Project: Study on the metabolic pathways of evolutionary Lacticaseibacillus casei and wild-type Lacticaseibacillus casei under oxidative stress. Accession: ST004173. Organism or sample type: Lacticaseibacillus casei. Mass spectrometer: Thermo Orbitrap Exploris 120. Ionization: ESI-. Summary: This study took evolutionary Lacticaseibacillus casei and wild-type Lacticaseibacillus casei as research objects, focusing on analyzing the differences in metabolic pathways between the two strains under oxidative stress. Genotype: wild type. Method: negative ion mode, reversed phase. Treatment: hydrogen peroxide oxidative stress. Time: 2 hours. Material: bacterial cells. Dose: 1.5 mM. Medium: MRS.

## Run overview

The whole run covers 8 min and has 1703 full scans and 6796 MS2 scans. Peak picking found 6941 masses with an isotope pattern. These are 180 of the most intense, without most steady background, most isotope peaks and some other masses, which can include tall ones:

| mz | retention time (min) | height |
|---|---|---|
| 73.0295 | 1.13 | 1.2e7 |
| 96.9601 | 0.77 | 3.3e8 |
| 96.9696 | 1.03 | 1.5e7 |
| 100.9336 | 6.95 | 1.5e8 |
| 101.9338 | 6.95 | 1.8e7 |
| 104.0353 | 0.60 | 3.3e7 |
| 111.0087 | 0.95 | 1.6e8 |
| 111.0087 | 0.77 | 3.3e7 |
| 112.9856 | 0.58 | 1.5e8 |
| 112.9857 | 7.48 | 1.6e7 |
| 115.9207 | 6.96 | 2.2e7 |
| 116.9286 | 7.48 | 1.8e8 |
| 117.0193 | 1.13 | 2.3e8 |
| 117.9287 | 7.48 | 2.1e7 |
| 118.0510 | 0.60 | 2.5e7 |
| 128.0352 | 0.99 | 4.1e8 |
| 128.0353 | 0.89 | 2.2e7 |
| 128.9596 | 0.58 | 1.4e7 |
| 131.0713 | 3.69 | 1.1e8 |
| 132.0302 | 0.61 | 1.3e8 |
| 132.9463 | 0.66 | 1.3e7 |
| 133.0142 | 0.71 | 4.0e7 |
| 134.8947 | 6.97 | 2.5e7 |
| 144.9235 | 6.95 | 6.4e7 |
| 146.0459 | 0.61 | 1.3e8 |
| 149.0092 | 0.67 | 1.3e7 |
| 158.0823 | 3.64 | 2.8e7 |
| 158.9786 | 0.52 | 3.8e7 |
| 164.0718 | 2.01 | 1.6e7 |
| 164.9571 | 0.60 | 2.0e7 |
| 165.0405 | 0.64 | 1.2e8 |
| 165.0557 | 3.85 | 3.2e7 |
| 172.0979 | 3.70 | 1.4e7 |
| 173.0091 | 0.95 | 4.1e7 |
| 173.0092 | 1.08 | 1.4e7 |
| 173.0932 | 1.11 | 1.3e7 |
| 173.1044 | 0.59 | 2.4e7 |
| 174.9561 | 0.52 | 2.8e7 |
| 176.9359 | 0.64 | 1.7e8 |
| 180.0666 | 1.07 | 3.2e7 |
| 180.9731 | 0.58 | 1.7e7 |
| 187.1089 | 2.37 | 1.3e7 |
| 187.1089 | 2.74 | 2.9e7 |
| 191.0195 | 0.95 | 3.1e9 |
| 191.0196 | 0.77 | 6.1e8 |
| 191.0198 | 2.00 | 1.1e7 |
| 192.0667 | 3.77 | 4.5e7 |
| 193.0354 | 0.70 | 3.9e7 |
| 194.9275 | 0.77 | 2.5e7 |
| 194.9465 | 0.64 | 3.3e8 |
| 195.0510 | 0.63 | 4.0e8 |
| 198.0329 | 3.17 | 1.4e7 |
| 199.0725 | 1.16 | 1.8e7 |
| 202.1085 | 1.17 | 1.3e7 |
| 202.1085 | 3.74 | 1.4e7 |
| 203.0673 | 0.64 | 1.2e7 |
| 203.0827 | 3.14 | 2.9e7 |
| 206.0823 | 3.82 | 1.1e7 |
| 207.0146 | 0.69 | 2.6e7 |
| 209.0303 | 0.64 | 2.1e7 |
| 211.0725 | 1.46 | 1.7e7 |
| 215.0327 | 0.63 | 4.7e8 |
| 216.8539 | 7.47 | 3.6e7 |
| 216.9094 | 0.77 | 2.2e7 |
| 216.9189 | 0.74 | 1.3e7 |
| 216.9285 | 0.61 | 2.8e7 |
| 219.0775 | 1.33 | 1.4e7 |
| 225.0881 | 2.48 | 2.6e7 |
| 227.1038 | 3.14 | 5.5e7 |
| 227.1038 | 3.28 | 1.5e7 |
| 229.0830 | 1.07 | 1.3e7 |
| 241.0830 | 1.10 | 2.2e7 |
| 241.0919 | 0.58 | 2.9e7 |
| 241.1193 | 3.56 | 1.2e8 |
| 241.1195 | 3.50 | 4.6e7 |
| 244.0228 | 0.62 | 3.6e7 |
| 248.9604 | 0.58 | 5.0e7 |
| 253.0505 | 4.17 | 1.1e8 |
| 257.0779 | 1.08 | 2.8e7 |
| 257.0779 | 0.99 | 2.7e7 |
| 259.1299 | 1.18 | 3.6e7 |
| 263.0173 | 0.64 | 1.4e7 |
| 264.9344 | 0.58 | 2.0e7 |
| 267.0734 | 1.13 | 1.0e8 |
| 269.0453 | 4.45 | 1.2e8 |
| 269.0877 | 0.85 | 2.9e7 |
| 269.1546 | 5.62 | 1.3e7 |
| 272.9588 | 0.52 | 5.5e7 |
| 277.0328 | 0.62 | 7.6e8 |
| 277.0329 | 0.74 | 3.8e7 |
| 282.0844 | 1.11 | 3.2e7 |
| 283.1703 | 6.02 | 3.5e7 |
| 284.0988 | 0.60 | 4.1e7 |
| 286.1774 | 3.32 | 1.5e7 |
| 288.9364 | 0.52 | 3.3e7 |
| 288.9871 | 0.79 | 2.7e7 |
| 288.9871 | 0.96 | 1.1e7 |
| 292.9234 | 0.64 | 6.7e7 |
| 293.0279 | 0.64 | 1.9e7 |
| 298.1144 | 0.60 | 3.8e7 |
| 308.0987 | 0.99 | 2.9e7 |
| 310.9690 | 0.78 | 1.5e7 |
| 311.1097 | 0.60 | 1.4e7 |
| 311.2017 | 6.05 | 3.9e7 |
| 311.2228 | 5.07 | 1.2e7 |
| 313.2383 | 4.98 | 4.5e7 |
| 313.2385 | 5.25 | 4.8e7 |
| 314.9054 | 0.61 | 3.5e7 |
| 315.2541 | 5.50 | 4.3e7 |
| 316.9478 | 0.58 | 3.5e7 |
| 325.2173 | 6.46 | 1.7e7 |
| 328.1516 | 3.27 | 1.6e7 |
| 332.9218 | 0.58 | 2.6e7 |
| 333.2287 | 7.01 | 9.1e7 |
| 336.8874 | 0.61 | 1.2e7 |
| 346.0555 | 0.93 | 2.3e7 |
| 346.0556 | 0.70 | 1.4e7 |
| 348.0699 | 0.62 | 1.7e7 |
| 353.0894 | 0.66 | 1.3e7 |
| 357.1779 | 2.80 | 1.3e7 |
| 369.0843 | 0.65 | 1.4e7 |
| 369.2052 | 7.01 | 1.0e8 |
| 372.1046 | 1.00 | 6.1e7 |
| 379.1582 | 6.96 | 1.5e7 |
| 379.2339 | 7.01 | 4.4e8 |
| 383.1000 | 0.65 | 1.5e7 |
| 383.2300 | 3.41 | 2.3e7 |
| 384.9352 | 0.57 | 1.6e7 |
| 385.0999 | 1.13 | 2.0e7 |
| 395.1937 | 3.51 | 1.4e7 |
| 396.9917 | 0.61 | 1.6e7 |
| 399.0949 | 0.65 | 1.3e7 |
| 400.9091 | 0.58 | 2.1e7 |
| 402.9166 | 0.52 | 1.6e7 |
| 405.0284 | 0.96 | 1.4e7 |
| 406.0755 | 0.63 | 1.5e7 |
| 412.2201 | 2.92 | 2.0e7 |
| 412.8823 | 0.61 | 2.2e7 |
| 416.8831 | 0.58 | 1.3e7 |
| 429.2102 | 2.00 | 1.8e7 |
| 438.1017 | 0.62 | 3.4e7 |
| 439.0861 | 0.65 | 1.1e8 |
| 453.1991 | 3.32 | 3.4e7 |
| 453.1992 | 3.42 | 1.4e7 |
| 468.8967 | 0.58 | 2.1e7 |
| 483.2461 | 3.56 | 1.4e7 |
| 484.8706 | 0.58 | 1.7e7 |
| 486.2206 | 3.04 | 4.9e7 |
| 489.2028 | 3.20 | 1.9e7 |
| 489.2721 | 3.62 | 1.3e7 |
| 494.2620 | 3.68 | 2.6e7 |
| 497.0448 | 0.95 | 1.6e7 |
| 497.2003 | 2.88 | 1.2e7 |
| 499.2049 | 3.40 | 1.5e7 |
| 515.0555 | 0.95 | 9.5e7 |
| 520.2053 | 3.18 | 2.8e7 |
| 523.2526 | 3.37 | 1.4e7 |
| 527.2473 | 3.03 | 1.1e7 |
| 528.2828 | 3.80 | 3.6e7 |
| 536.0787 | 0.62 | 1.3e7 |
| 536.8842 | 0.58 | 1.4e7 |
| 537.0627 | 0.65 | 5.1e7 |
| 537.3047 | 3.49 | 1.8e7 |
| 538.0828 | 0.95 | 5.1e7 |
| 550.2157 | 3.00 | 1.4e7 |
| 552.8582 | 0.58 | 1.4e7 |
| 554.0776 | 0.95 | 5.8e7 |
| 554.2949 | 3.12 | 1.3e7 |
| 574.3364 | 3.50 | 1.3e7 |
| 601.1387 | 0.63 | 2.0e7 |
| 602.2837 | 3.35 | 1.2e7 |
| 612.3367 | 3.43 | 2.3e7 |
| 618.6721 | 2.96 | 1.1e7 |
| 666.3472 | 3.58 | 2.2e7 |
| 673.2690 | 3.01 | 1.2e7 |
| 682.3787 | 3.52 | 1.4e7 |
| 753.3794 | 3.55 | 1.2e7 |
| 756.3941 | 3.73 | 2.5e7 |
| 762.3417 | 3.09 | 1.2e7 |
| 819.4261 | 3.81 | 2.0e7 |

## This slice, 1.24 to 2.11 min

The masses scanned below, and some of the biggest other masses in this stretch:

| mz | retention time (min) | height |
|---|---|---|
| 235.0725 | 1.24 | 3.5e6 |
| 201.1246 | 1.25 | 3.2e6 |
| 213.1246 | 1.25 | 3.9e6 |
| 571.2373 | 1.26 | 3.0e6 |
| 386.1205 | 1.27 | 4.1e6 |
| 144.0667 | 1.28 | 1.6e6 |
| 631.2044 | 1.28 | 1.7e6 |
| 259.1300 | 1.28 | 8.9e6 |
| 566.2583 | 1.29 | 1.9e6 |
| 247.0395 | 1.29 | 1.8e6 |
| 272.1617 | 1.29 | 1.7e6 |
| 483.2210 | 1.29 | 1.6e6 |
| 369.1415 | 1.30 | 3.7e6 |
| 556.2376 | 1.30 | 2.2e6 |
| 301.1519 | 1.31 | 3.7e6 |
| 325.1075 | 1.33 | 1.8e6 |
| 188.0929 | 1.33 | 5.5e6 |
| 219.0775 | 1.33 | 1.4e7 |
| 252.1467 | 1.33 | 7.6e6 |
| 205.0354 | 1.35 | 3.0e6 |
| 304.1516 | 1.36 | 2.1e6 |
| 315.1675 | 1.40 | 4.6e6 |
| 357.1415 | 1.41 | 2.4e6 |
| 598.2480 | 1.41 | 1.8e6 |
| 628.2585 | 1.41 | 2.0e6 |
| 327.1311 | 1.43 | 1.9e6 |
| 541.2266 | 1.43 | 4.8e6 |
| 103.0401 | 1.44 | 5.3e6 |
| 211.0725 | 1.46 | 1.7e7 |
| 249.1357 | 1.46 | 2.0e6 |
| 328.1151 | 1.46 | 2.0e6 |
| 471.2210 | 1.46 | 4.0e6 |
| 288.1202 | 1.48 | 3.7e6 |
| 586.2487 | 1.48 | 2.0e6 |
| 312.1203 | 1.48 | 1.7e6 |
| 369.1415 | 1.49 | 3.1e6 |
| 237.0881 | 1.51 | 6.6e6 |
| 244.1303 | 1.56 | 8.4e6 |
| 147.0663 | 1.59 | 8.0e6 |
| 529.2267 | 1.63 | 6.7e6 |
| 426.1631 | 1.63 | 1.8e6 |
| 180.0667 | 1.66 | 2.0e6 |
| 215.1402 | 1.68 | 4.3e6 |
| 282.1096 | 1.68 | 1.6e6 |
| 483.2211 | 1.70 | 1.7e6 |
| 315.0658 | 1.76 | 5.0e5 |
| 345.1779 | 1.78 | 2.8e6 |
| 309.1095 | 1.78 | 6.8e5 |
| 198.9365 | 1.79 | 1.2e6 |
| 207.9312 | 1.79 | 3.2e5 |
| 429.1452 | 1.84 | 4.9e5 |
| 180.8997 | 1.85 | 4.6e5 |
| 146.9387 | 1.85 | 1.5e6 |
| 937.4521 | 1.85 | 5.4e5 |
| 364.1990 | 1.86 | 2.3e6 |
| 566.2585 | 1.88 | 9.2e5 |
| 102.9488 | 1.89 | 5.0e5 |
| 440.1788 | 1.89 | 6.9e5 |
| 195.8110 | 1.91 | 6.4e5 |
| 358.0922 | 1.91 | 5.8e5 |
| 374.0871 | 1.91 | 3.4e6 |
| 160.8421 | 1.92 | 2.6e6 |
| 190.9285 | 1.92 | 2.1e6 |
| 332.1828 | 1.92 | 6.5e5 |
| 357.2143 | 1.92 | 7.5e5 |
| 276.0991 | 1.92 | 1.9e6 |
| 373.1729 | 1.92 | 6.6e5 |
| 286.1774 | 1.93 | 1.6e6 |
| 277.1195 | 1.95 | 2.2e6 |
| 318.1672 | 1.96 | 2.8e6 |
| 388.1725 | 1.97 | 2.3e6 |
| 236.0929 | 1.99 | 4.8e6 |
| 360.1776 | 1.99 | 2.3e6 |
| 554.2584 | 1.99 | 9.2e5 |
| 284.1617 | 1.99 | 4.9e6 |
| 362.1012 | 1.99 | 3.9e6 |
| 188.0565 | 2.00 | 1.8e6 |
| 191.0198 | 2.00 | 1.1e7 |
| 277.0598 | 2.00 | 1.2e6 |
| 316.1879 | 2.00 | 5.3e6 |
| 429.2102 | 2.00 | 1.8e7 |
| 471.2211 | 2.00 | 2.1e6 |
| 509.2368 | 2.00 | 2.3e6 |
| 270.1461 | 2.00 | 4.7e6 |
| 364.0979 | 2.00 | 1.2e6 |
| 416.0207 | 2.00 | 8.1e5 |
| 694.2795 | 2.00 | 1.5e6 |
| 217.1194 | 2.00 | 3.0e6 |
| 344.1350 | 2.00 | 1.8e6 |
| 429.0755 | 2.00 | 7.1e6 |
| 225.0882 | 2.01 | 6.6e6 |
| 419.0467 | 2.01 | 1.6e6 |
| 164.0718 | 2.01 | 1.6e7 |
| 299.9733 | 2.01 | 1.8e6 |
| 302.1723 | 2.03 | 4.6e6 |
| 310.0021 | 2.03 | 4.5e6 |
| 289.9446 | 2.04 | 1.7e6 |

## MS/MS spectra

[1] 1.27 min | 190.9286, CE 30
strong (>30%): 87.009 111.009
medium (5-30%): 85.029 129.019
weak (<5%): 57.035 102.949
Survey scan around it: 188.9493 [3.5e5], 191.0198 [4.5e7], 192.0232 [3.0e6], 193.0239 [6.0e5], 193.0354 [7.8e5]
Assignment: No confident formula. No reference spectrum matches. The spectrum may be mixed.

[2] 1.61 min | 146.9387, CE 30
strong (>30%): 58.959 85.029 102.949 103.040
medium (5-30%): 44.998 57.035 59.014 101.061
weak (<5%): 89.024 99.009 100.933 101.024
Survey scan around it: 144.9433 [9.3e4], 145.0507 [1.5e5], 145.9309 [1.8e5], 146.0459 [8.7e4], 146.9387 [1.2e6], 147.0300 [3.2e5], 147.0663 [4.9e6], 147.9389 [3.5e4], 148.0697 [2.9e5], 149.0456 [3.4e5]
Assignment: Probably not a sample metabolite as such: iron adduct ion, FeC2H3O4-. A better scan would help confirm this. Estimated probability 0.95. The spectrum may be mixed.

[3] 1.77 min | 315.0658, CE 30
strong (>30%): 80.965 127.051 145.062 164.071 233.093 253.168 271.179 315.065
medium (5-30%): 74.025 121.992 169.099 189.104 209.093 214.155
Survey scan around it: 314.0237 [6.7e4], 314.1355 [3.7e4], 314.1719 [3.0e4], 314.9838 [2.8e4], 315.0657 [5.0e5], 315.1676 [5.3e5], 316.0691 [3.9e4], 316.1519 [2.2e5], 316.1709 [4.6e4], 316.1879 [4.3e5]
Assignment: Ranked ion formulas (unconfirmed): C12H15N2O6S-, score 0.64. If right, neutral C12H16N2O6S, [M-H]-. If C12H15N2O6S-: assigned ions: 233.093 C12H13N2O3-, 209.093 C10H13N2O3-, 189.104 C11H13N2O-, 164.071 C9H10NO2-, 145.062 C5H9N2O3-, 127.051 C5H7N2O2-, 121.992 C2H4NO3S-, 80.965 HO3S-, 74.025 C2H4NO2-. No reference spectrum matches. The spectrum may be mixed.

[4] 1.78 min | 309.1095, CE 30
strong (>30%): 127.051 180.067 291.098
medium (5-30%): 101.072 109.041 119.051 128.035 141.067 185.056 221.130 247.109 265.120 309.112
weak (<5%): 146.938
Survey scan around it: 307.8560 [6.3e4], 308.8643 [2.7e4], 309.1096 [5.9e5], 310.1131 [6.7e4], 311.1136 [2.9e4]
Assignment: [M-H]- of C14H18N2O6; probably alpha-Glutamyl-Tyrosine, NC(CCC(=O)O)C(=O)NC(Cc1ccc(O)cc1)C(=O)O or a near isomer. Estimated probability 0.76.
Peak assignments: 101.072: C4H9N2O- | 109.041: C5H5N2O- | 119.051: C8H7O- | 127.051: C5H7N2O2- | 128.035: C5H6NO3- | 141.067: C6H9N2O2- | 180.067: C9H10NO3- | 185.056: C7H9N2O4- | 221.130: C12H17N2O2- | 247.109: C13H15N2O3- | 265.120: C13H17N2O4- | 291.098: C14H15N2O5- | 309.112: C14H17N2O6- (precursor)

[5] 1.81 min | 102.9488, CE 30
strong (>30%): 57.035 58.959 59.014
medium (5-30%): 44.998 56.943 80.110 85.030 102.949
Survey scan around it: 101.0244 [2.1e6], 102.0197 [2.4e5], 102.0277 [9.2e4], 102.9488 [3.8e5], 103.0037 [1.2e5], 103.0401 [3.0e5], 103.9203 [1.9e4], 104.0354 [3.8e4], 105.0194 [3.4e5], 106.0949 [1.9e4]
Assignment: Precursor loses CO2 to 58.959. No confident formula. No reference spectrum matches. The spectrum may be mixed.

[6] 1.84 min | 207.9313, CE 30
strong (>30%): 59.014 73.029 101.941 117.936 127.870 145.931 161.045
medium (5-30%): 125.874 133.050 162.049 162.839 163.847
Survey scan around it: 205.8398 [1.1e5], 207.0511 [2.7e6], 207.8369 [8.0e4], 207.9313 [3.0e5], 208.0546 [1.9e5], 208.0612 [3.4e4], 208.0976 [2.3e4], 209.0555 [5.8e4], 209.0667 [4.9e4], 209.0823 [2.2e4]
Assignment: Likely inorganic or metal-containing ion. Estimated probability 0.80. The spectrum may be mixed.

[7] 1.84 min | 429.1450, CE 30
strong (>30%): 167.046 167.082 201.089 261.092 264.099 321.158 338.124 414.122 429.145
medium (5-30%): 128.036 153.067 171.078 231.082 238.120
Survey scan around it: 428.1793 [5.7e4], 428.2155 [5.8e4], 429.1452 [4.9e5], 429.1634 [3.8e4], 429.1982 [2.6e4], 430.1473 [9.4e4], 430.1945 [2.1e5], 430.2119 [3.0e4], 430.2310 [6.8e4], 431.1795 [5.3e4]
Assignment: Low-mass fragments fit 171.078 C7H11N2O3-, 167.082 C8H11N2O2-, 128.036 C5H6NO3-. No confident formula. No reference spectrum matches.

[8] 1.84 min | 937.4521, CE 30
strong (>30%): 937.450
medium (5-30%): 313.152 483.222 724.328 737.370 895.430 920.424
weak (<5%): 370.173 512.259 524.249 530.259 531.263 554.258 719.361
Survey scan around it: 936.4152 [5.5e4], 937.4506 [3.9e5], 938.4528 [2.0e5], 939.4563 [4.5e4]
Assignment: Precursor loses NH3 to 920.424. No confident formula. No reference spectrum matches.

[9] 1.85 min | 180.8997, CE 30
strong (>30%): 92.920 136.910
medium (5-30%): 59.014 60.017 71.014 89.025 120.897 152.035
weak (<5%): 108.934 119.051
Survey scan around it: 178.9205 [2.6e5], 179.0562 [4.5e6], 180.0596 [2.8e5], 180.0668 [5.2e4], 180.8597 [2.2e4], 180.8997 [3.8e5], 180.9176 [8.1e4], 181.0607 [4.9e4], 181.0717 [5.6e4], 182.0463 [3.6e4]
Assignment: Likely inorganic or metal-containing ion. Estimated probability 0.80.

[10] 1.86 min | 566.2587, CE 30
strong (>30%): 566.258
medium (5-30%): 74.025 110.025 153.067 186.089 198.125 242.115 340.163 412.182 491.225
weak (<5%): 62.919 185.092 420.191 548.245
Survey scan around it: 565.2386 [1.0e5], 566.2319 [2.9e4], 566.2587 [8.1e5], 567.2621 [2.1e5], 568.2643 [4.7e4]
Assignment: Ion C24H36N7O9-, likely [M-H]- of C24H37N7O9; structure open. Estimated probability 0.81. Likely class: Polypeptides.
Structure candidates for C24H37N7O9 [M-H]-, most likely first: CC(NC(=O)C1CCCN1C(=O)CNC(=O)C1CC(O)CN1C(=O)CNC(=O)C1CCCN1)C(=O)NCC(=O)O (in silico) (0.10) | none of these (0.90)
Peak assignments: 74.025: C2H4NO2- | 110.025: C5H4NO2- | 153.067: C7H9N2O2- | 185.092: C8H13N2O3- | 186.089: C7H12N3O3- | 198.125: C9H16N3O2- | 242.115: C10H16N3O4- | 340.163: C14H22N5O5- | 491.225: C22H31N6O7- | 566.258: C24H36N7O9- (precursor)

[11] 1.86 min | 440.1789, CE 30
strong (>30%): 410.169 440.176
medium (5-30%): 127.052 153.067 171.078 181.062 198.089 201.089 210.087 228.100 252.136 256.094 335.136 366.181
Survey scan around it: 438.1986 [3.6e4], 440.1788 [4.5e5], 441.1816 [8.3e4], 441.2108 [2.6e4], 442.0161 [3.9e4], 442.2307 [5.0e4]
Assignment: Ion C18H26N5O8-, likely [M-H]- of C18H27N5O8; structure open. Estimated probability 0.99. Likely class: Polypeptides.
Structure candidates for C18H27N5O8 [M-H]-, most likely first: CC(NC(=O)C1CCC(=O)N1)C(=O)NCC(=O)N1CCCC1C(=O)NC(CO)C(=O)O (in silico) (0.15) | CC(NC(=O)C1CCC(=O)N1)C(=O)N1CCCC1C(=O)NCC(=O)NC(CO)C(=O)O (in silico) (0.07) | none of these (0.78)
Peak assignments: 127.052: C5H7N2O2- | 153.067: C7H9N2O2- | 171.078: C7H11N2O3- | 181.062: C8H9N2O3- | 198.089: C8H12N3O3- | 228.100: C9H14N3O4- | 252.136: C12H18N3O3- | 256.094: C10H14N3O5- | 335.136: C15H19N4O5- | 410.169: C17H24N5O7- | 440.176: C18H26N5O8- (precursor)

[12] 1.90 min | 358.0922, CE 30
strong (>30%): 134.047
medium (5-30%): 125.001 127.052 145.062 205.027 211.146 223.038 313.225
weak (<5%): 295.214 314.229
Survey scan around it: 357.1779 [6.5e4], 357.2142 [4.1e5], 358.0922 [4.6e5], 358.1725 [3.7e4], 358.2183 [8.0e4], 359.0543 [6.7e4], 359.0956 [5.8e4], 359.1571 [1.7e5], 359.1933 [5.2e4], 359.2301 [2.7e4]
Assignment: Ranked ion formulas (unconfirmed): C12H17N5O6P-, score 0.87. If right, neutral C12H18N5O6P, [M-H]-. If C12H17N5O6P-: fragments: 223.038 C7H12O6P-, 205.027 C7H10O5P-, 145.062 C5H9N2O3-, 134.047 C5H4N5-, 127.052 C5H7N2O2-. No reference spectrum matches.

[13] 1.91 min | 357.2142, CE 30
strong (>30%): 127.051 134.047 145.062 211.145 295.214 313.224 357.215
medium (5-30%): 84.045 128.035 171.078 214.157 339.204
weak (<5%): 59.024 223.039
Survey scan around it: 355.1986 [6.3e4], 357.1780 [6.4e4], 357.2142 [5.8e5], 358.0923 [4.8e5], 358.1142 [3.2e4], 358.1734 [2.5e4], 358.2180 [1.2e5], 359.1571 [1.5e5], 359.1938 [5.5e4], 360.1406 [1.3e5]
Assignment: The ion is C16H29N4O5-. Estimated probability 1.00.
Peak assignments: 84.045: C4H6NO- | 127.051: C5H7N2O2- | 128.035: C5H6NO3- | 145.062: C5H9N2O3- | 171.078: C7H11N2O3- | 211.145: C11H19N2O2- | 214.157: C10H20N3O2- | 295.214: C15H27N4O2- | 313.224: C15H29N4O3- | 339.204: C16H27N4O4- | 357.215: C16H29N4O5- (precursor)

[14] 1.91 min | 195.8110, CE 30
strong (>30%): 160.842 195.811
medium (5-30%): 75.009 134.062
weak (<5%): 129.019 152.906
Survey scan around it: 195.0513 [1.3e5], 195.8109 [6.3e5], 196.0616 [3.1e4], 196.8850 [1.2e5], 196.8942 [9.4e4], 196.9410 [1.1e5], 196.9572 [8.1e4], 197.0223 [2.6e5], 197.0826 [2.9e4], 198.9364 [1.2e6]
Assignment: Likely inorganic or metal-containing ion. Estimated probability 0.65.

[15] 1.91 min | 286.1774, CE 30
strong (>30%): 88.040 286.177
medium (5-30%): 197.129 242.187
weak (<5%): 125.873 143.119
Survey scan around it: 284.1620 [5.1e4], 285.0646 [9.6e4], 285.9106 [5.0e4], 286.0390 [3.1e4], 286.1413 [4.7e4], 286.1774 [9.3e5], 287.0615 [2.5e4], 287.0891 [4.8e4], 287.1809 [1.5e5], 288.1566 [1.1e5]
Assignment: The ion is C13H24N3O4-. Estimated probability 1.00.
Peak assignments: 88.040: C3H6NO2- | 197.129: C10H17N2O2- | 242.187: C12H24N3O2- | 286.177: C13H24N3O4- (precursor)

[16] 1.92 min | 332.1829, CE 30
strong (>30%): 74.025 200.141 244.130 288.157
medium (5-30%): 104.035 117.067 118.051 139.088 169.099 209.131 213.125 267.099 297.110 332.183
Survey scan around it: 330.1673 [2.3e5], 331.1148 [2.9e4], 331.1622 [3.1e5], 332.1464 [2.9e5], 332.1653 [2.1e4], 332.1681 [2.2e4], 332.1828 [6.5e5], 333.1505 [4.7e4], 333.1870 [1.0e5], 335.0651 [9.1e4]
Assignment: The ion is C14H26N3O6-. Estimated probability 1.00.
Peak assignments: 74.025: C2H4NO2- | 104.035: C3H6NO3- | 117.067: C4H9N2O2- | 118.051: C4H8NO3- | 139.088: C7H11N2O- | 169.099: C8H13N2O2- | 200.141: C9H18N3O2- | 213.125: C10H17N2O3- | 244.130: C10H18N3O4- | 288.157: C12H22N3O5- | 332.183: C14H26N3O6- (precursor)

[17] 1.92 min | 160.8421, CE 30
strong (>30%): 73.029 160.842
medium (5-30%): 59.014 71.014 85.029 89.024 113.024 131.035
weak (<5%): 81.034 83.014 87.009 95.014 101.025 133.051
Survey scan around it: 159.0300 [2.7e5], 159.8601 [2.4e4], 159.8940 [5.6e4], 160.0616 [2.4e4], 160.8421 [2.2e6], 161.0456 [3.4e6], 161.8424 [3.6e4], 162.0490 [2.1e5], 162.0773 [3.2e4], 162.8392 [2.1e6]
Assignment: No confident formula. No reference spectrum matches. The spectrum may be mixed.

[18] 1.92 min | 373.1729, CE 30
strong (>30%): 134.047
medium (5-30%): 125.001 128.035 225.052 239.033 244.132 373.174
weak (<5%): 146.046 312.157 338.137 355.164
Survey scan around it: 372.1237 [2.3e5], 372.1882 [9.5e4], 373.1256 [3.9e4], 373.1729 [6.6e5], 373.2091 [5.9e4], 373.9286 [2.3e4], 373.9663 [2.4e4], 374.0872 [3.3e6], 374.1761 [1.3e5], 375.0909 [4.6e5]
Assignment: The ion is C15H25N4O7-. This ion alone may not settle the call.

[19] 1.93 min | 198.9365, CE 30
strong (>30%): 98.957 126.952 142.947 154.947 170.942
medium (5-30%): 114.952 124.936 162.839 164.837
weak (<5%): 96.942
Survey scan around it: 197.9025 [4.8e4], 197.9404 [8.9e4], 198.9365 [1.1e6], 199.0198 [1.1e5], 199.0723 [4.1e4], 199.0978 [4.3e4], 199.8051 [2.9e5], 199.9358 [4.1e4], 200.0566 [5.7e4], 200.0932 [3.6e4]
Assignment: Likely inorganic or metal-containing ion. Estimated probability 0.80.

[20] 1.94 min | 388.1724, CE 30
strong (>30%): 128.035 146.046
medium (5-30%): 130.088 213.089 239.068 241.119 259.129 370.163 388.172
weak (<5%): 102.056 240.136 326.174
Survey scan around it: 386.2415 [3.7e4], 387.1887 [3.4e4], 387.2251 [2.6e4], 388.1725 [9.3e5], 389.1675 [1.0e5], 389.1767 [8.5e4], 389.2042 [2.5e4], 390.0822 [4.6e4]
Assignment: Ion C16H26N3O8-, likely [M-H]- of C16H27N3O8; structure open. Estimated probability 1.00.
Peak assignments: 128.035: C5H6NO3- | 130.088: C6H12NO2- | 146.046: C5H8NO4- | 213.089: C9H13N2O4- | 239.068: C10H11N2O5- | 240.136: C11H18N3O3- | 241.119: C11H17N2O4- | 259.129: C11H19N2O5- | 370.163: C16H24N3O7- | 388.172: C16H26N3O8- (precursor)

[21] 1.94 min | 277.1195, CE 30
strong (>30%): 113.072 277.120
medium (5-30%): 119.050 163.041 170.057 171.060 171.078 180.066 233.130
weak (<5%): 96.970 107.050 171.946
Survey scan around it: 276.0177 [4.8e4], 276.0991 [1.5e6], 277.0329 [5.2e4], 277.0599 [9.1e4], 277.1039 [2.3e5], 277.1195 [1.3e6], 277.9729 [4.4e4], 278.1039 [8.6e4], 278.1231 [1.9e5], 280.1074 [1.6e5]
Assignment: [M-H]- of C14H18N2O4; a weak lead is prolyltyrosine, O=C(O)C(Cc1ccc(O)cc1)NC(=O)C1CCCN1 or something close to it. Estimated probability 0.64.
Peak assignments: 107.050: C7H7O- | 113.072: C5H9N2O- | 119.050: C8H7O- | 163.041: C9H7O3- | 171.078: C7H11N2O3- | 180.066: C9H10NO3- | 233.130: C13H17N2O2- | 277.120: C14H17N2O4- (precursor)

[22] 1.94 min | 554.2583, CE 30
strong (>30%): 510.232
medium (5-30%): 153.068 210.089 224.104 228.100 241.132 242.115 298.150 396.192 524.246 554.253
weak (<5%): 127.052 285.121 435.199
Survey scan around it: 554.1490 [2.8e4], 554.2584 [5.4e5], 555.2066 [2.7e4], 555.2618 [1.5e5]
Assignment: Ion C23H36N7O9-, likely [M-H]- of C23H37N7O9; structure open. Estimated probability 0.96.
Peak assignments: 127.052: C5H7N2O2- | 153.068: C7H9N2O2- | 224.104: C10H14N3O3- | 242.115: C10H16N3O4- | 298.150: C11H24NO8- | 510.232: C21H32N7O8- | 554.253: C23H36N7O9- (precursor)

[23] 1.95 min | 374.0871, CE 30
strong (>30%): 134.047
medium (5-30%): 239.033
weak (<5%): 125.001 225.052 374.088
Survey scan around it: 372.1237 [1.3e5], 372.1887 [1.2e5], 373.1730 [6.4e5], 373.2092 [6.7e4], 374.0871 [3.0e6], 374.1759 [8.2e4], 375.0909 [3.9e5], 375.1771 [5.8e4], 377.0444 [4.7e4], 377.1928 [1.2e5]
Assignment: [M-H]- of C12H18N5O7P; a weak lead is CCOP(=O)(O)OCC1OC(n2cnc3c(N)ncnc32)C(O)C1O or something close to it. Estimated probability 0.51. Likely class: Purine nucleotides.
Structure candidates for C12H18N5O7P [M-H]-, most likely first: CCOP(=O)(O)OCC1OC(n2cnc3c(N)ncnc32)C(O)C1O (0.15) | CCOP(=O)(O)OC1C(CO)OC(n2cnc3c(N)ncnc32)C1O (in silico) (0.11) | CCOP(=O)(O)OC1C(O)C(CO)OC1n1cnc2c(N)ncnc21 (in silico) (0.04) | none of these (0.70)
Peak assignments: 125.001: C2H6O4P- | 134.047: C5H4N5- | 239.033: C7H12O7P- | 374.088: C12H17N5O7P- (precursor)

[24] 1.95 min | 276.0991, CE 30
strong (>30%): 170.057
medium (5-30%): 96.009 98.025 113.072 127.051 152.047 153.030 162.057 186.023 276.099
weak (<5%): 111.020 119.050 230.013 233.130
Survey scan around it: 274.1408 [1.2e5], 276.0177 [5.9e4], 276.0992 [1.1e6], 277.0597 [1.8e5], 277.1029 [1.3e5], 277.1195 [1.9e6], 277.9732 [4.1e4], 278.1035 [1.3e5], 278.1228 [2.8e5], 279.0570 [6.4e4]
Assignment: Ion C13H14N3O4-, likely [M-H]- of C13H15N3O4; structure open. Estimated probability 0.88.
Structure candidates for C13H15N3O4 [M-H]-, most likely first: NC(=O)CC1NC(=O)C(Cc2ccc(O)cc2)NC1=O (in silico) (0.18) | O=C1CNC(=O)C(Cc2ccc(O)cc2)NC(=O)CN1 (in silico) (0.03) | none of these (0.79)
Peak assignments: 96.009: C4H2NO2- | 98.025: C4H4NO2- | 113.072: C5H9N2O- | 119.050: C8H7O- | 127.051: C5H7N2O2- | 152.047: C6H6N3O2- | 153.030: C6H5N2O3- | 162.057: C9H8NO2- | 170.057: C6H8N3O3- | 276.099: C13H14N3O4- (precursor)

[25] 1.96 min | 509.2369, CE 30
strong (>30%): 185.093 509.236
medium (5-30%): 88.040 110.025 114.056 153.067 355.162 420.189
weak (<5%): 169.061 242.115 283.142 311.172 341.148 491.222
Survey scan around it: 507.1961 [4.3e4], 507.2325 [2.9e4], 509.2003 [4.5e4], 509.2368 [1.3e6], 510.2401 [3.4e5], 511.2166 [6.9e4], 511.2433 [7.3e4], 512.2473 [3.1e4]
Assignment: The ion is C22H33N6O8-. Estimated probability 0.99.
Peak assignments: 88.040: C3H6NO2- | 110.025: C5H4NO2- | 114.056: C5H8NO2- | 153.067: C7H9N2O2- | 169.061: C7H9N2O3- | 185.093: C8H13N2O3- | 242.115: C10H16N3O4- | 283.142: C12H19N4O4- | 311.172: C14H23N4O4- | 341.148: C14H21N4O6- | 355.162: C15H23N4O6- | 420.189: C19H26N5O6- | 509.236: C22H33N6O8- (precursor)

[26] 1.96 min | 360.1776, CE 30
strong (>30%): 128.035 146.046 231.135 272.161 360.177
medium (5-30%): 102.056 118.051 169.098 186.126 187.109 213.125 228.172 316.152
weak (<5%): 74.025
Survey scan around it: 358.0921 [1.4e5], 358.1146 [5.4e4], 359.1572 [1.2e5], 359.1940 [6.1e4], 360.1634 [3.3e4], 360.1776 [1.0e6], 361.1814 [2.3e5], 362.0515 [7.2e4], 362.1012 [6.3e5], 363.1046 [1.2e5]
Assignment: Ion C15H26N3O7-, likely [M-H]- of C15H27N3O7; structure open. Estimated probability 1.00.
Structure candidates for C15H27N3O7 [M-H]-, most likely first: Thr-Ile-Glu, CCC(C)C(NC(=O)C(N)C(C)O)C(=O)NC(CCC(=O)O)C(=O)O (0.06) | Thr-Leu-Glu, CC(C)CC(NC(=O)C(N)C(C)O)C(=O)NC(CCC(=O)O)C(=O)O (0.05) | none of these (0.89)
Peak assignments: 74.025: C2H4NO2- | 102.056: C4H8NO2- | 118.051: C4H8NO3- | 128.035: C5H6NO3- | 146.046: C5H8NO4- | 169.098: C8H13N2O2- | 187.109: C8H15N2O3- | 213.125: C10H17N2O3- | 228.172: C11H22N3O2- | 231.135: C10H19N2O4- | 272.161: C12H22N3O4- | 316.152: C13H22N3O6- | 360.177: C15H26N3O7- (precursor)

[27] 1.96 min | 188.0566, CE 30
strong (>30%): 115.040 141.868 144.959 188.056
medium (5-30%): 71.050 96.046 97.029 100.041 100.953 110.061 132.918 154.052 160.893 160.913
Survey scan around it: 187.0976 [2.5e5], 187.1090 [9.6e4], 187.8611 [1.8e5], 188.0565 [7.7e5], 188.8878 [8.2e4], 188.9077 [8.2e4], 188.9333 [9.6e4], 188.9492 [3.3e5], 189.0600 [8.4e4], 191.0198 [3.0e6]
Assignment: The ion is C7H10NO5-. Estimated probability 0.95. Likely class: Carboxylic acids and derivatives.
Peak assignments: 71.050: C4H7O- | 96.046: C5H6NO- | 97.029: C5H5O2- | 100.041: C4H6NO2- | 110.061: C6H8NO- | 115.040: C5H7O3- | 188.056: C7H10NO5- (precursor)

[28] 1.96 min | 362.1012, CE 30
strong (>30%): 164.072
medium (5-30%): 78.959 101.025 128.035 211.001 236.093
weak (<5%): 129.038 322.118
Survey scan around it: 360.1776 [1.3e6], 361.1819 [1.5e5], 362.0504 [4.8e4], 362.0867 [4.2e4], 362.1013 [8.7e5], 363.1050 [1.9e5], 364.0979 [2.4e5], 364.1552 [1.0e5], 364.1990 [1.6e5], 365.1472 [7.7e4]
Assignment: Ion C15H21ClNO7-, likely [M+Cl]- of C15H21NO7; structure open. This ion alone may not settle the call. Estimated probability 0.87.
Peak assignments: 78.959: CClO2- | 101.025: C4H5O3- | 128.035: C5H6NO3- | 164.072: C9H10NO2- | 211.001: C6H8ClO6- | 236.093: C12H14NO4-

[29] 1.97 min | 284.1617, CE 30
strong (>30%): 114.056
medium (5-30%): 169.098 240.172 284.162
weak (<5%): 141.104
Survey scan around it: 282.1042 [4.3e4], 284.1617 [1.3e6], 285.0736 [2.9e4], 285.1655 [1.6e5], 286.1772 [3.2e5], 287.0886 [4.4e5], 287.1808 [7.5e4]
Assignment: The ion is C13H22N3O4-. Estimated probability 1.00.
Peak assignments: 114.056: C5H8NO2- | 169.098: C8H13N2O2- | 240.172: C12H22N3O2- | 284.162: C13H22N3O4- (precursor)

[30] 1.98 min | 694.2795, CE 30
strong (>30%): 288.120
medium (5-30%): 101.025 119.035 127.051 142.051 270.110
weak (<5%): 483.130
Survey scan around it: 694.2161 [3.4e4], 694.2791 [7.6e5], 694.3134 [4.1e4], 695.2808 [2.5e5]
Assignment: Ion C27H44N5O16-, likely [M-H]- of C27H45N5O16; structure open. Estimated probability 0.99.
Structure candidates for C27H45N5O16 [M-H]-, most likely first: (NAG)(NAM)-Aq, CC(=O)NC1C(OC2C(CO)OC(O)C(NC(C)=O)C2OC(C)C(=O)NC(C)C(=O)NC(CCC(=O)O)C(N)=O)OC(CO)C(O)C1O (0.19) | glucosaminylmuramyl dipeptide, CC(=O)NC(C=O)C(OC(C)C(=O)NC(C)C(=O)NC(CCC(=O)O)C(N)=O)C(OC1OC(CO)C(O)C(O)C1NC(C)=O)C(O)CO (0.08) | none of these (0.73)
Peak assignments: 101.025: C4H5O3- | 119.035: C4H7O4- | 127.051: C5H7N2O2- | 142.051: C6H8NO3- | 270.110: C11H16N3O5- | 288.120: C11H18N3O6-

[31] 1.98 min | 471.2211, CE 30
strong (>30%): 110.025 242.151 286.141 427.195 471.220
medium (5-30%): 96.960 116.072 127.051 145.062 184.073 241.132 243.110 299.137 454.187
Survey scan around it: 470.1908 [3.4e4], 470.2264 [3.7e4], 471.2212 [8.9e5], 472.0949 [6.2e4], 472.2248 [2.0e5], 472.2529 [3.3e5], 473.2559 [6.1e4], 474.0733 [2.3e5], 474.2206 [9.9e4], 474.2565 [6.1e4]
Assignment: Ion C19H31N6O8-, likely [M-H]- of C19H32N6O8; structure open. Estimated probability 0.97.
Structure candidates for C19H32N6O8 [M-H]-, most likely first: CC(C)C(NC(=O)CNC(=O)C1CC(O)CN1C(=O)CNC(=O)C(N)CCC(N)=O)C(=O)O (in silico) (0.14) | none of these (0.86)
Peak assignments: 110.025: C5H4NO2- | 116.072: C5H10NO2- | 127.051: C5H7N2O2- | 145.062: C5H9N2O3- | 184.073: C7H10N3O3- | 241.132: C12H19NO4-• | 242.151: C11H20N3O3- | 243.110: C9H15N4O4- | 286.141: C12H20N3O5- | 299.137: C12H19N4O5- | 427.195: C17H27N6O7- | 471.220: C19H31N6O8- (precursor)

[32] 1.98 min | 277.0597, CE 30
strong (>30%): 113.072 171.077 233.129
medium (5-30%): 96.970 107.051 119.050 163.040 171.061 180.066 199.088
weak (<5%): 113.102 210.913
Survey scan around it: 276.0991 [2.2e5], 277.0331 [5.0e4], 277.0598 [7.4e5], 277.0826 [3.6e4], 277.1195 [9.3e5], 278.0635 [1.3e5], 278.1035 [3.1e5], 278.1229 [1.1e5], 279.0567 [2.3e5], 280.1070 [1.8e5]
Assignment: Ion C10H14ClN2O5-, likely [M+Cl]- of C10H14N2O5; structure open. Estimated probability 0.84. Likely class: Carboxylic acids and derivatives. This ion alone may not settle the call. The spectrum may be mixed.
Peak assignments: 96.970: CH2ClO3- | 107.051: C7H7O- | 113.072: C5H9N2O- | 119.050: C8H7O- | 163.040: C9H7O3- | 171.077: C7H11N2O3-

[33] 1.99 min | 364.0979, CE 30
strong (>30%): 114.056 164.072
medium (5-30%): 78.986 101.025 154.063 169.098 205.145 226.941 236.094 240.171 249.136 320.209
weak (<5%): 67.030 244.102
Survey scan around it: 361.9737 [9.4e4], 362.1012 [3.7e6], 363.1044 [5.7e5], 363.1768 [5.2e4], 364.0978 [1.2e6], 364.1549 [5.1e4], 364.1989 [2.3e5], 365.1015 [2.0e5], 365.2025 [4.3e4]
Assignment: Low-mass fragments fit 169.098 C8H13N2O2-, 114.056 C5H8NO2-, 101.025 C4H5O3-. Ranked ion formulas (unconfirmed): C15H16FN5O3P-, score 0.18. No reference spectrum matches.

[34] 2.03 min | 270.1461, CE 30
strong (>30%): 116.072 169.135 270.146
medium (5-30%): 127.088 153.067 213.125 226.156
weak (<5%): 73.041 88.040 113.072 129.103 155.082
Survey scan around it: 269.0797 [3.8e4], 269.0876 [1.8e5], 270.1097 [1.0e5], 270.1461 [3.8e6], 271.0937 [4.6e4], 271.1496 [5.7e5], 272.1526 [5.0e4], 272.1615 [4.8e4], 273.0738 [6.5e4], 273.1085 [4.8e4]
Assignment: [M-H]- of C12H21N3O4; a weak lead is Gly-Pro-Val, CC(C)C(NC(=O)C1CCCN1C(=O)CN)C(=O)O or something close to it. Estimated probability 0.52. Likely class: Polypeptides.
Peak assignments: 73.041: C2H5N2O- | 88.040: C3H6NO2- | 116.072: C5H10NO2- | 127.088: C6H11N2O- | 153.067: C7H9N2O2- | 155.082: C7H11N2O2- | 169.135: C9H17N2O- | 213.125: C10H17N2O3- | 226.156: C11H20N3O2- | 270.146: C12H20N3O4- (precursor)

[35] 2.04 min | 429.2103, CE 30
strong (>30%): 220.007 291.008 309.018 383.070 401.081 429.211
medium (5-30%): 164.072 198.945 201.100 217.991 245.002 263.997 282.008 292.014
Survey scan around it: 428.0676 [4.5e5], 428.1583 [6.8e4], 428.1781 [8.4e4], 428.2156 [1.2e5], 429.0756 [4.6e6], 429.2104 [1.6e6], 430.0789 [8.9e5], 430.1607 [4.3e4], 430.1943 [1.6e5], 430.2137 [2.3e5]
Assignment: Ion C17H29N6O7-, likely [M-H]- of C17H30N6O7; structure open. Much of the strong signal is not assigned to this ion. The spectrum may be mixed.

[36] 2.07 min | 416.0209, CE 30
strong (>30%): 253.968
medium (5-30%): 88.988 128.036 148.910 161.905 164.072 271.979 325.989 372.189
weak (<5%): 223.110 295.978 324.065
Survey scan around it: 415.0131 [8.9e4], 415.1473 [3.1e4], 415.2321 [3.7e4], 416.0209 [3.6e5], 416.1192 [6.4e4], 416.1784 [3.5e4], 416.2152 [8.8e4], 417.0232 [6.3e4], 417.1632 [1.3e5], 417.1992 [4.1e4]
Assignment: Precursor loses C6H10O5 to 253.968. Low-mass fragments fit 128.036 C5H6NO3-. No confident formula. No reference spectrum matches.

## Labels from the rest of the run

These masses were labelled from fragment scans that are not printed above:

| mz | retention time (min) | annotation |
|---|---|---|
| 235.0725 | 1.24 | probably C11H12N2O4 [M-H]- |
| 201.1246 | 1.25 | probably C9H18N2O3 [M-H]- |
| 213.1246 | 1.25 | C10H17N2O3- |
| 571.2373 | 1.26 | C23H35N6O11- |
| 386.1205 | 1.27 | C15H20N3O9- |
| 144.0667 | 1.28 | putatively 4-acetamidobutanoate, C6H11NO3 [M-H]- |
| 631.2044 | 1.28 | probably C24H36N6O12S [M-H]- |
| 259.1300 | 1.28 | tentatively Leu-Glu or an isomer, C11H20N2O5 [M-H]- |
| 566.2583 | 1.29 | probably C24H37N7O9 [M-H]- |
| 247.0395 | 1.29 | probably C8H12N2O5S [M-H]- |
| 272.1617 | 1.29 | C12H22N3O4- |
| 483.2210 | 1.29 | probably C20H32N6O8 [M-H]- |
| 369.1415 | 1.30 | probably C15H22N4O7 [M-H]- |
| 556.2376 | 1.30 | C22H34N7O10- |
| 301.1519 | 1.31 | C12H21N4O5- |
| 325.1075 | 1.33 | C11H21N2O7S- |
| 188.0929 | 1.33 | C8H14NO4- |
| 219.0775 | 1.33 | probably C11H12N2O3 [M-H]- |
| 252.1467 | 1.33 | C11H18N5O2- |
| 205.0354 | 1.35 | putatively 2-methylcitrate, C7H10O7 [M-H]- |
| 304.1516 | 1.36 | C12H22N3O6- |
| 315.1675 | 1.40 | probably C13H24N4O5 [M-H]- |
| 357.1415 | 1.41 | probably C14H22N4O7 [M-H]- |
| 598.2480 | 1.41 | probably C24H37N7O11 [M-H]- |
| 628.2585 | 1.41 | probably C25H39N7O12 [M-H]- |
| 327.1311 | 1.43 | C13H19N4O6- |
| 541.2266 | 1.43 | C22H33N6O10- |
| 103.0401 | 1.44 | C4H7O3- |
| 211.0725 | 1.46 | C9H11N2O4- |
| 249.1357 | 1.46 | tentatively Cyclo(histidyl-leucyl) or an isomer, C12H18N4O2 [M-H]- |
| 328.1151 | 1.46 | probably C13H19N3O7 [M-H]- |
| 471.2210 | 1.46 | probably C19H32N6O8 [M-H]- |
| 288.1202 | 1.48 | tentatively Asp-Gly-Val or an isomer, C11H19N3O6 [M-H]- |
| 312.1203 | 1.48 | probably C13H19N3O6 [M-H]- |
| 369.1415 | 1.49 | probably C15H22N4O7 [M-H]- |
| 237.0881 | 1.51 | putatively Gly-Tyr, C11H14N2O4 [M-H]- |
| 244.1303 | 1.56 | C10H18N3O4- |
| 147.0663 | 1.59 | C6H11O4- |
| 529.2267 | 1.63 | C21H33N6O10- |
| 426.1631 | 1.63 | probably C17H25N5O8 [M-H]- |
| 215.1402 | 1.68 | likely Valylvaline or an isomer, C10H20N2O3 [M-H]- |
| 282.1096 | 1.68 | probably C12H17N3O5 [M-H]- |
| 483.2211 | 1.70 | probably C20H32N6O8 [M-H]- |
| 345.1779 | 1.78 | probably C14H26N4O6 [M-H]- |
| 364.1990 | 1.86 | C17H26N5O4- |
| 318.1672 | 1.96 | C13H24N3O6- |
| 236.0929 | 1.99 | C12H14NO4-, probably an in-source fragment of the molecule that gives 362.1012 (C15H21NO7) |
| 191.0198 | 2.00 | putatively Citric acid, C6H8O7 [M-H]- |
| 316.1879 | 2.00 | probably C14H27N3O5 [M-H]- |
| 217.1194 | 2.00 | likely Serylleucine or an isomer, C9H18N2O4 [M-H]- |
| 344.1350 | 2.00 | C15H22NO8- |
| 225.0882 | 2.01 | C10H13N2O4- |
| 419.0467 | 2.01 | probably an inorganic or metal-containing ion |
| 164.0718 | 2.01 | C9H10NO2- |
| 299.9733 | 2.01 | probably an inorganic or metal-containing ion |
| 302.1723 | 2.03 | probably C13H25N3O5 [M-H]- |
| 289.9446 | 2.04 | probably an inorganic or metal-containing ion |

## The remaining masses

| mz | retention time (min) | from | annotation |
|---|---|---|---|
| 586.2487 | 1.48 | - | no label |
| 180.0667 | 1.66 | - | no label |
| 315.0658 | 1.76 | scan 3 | no label |
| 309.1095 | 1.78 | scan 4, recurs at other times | likely alpha-Glutamyl-Tyrosine or an isomer, C14H18N2O6 [M-H]- (perhaps background, or a peak's tail) |
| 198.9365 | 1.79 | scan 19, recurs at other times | probably an inorganic or metal-containing ion (perhaps background, or a peak's tail) |
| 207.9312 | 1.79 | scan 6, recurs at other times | probably an inorganic or metal-containing ion (perhaps background, or a peak's tail) |
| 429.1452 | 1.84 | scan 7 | no label |
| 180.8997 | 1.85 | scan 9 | probably an inorganic or metal-containing ion |
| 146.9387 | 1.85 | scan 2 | probably an iron adduct ion |
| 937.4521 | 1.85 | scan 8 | no label |
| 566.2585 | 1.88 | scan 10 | probably C24H37N7O9 [M-H]- |
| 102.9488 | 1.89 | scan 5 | no label |
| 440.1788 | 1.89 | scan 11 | probably C18H27N5O8 [M-H]- |
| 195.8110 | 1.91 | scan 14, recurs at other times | probably an inorganic or metal-containing ion (perhaps background, or a peak's tail) |
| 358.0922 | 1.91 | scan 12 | no label |
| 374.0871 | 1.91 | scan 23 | tentatively CCOP(=O)(O)OCC1OC(n2cnc3c(N)ncnc32)C(O)C1O or an isomer, C12H18N5O7P [M-H]- |
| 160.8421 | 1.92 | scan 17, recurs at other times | no label (perhaps background, or a peak's tail) |
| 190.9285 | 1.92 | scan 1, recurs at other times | no label (perhaps background, or a peak's tail) |
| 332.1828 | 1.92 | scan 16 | C14H26N3O6- |
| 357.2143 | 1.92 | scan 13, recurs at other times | C16H29N4O5- (perhaps background, or a peak's tail) |
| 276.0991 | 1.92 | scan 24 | probably C13H15N3O4 [M-H]- |
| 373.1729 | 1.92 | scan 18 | probably C15H25N4O7- |
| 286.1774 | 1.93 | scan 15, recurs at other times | C13H24N3O4- (perhaps background, or a peak's tail) |
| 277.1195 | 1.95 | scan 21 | tentatively prolyltyrosine or an isomer, C14H18N2O4 [M-H]- |
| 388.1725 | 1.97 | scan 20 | probably C16H27N3O8 [M-H]- |
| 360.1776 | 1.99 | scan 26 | probably C15H27N3O7 [M-H]- |
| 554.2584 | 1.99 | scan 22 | probably C23H37N7O9 [M-H]- |
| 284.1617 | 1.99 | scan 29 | C13H22N3O4- |
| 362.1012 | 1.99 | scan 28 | probably C15H21NO7 [M+Cl]- |
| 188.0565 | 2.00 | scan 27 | C7H10NO5- |
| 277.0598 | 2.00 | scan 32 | probably C10H14N2O5 [M+Cl]- (the spectrum may be mixed) |
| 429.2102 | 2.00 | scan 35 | probably C17H30N6O7 [M-H]- (the spectrum may be mixed) |
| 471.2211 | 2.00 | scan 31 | probably C19H32N6O8 [M-H]- |
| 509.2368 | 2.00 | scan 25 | C22H33N6O8- |
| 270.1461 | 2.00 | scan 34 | tentatively Gly-Pro-Val or an isomer, C12H21N3O4 [M-H]- |
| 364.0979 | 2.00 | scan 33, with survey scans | probably an isotope peak of 362.1012 |
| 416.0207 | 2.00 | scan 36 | no label |
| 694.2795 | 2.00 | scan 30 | probably C27H45N5O16 [M-H]- |
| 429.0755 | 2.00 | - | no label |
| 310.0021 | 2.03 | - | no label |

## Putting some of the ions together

- At 1.99 min, 2 masses probably come from one molecule, C15H21NO7: 362.1012 [M+Cl]- and 236.0929 fragment.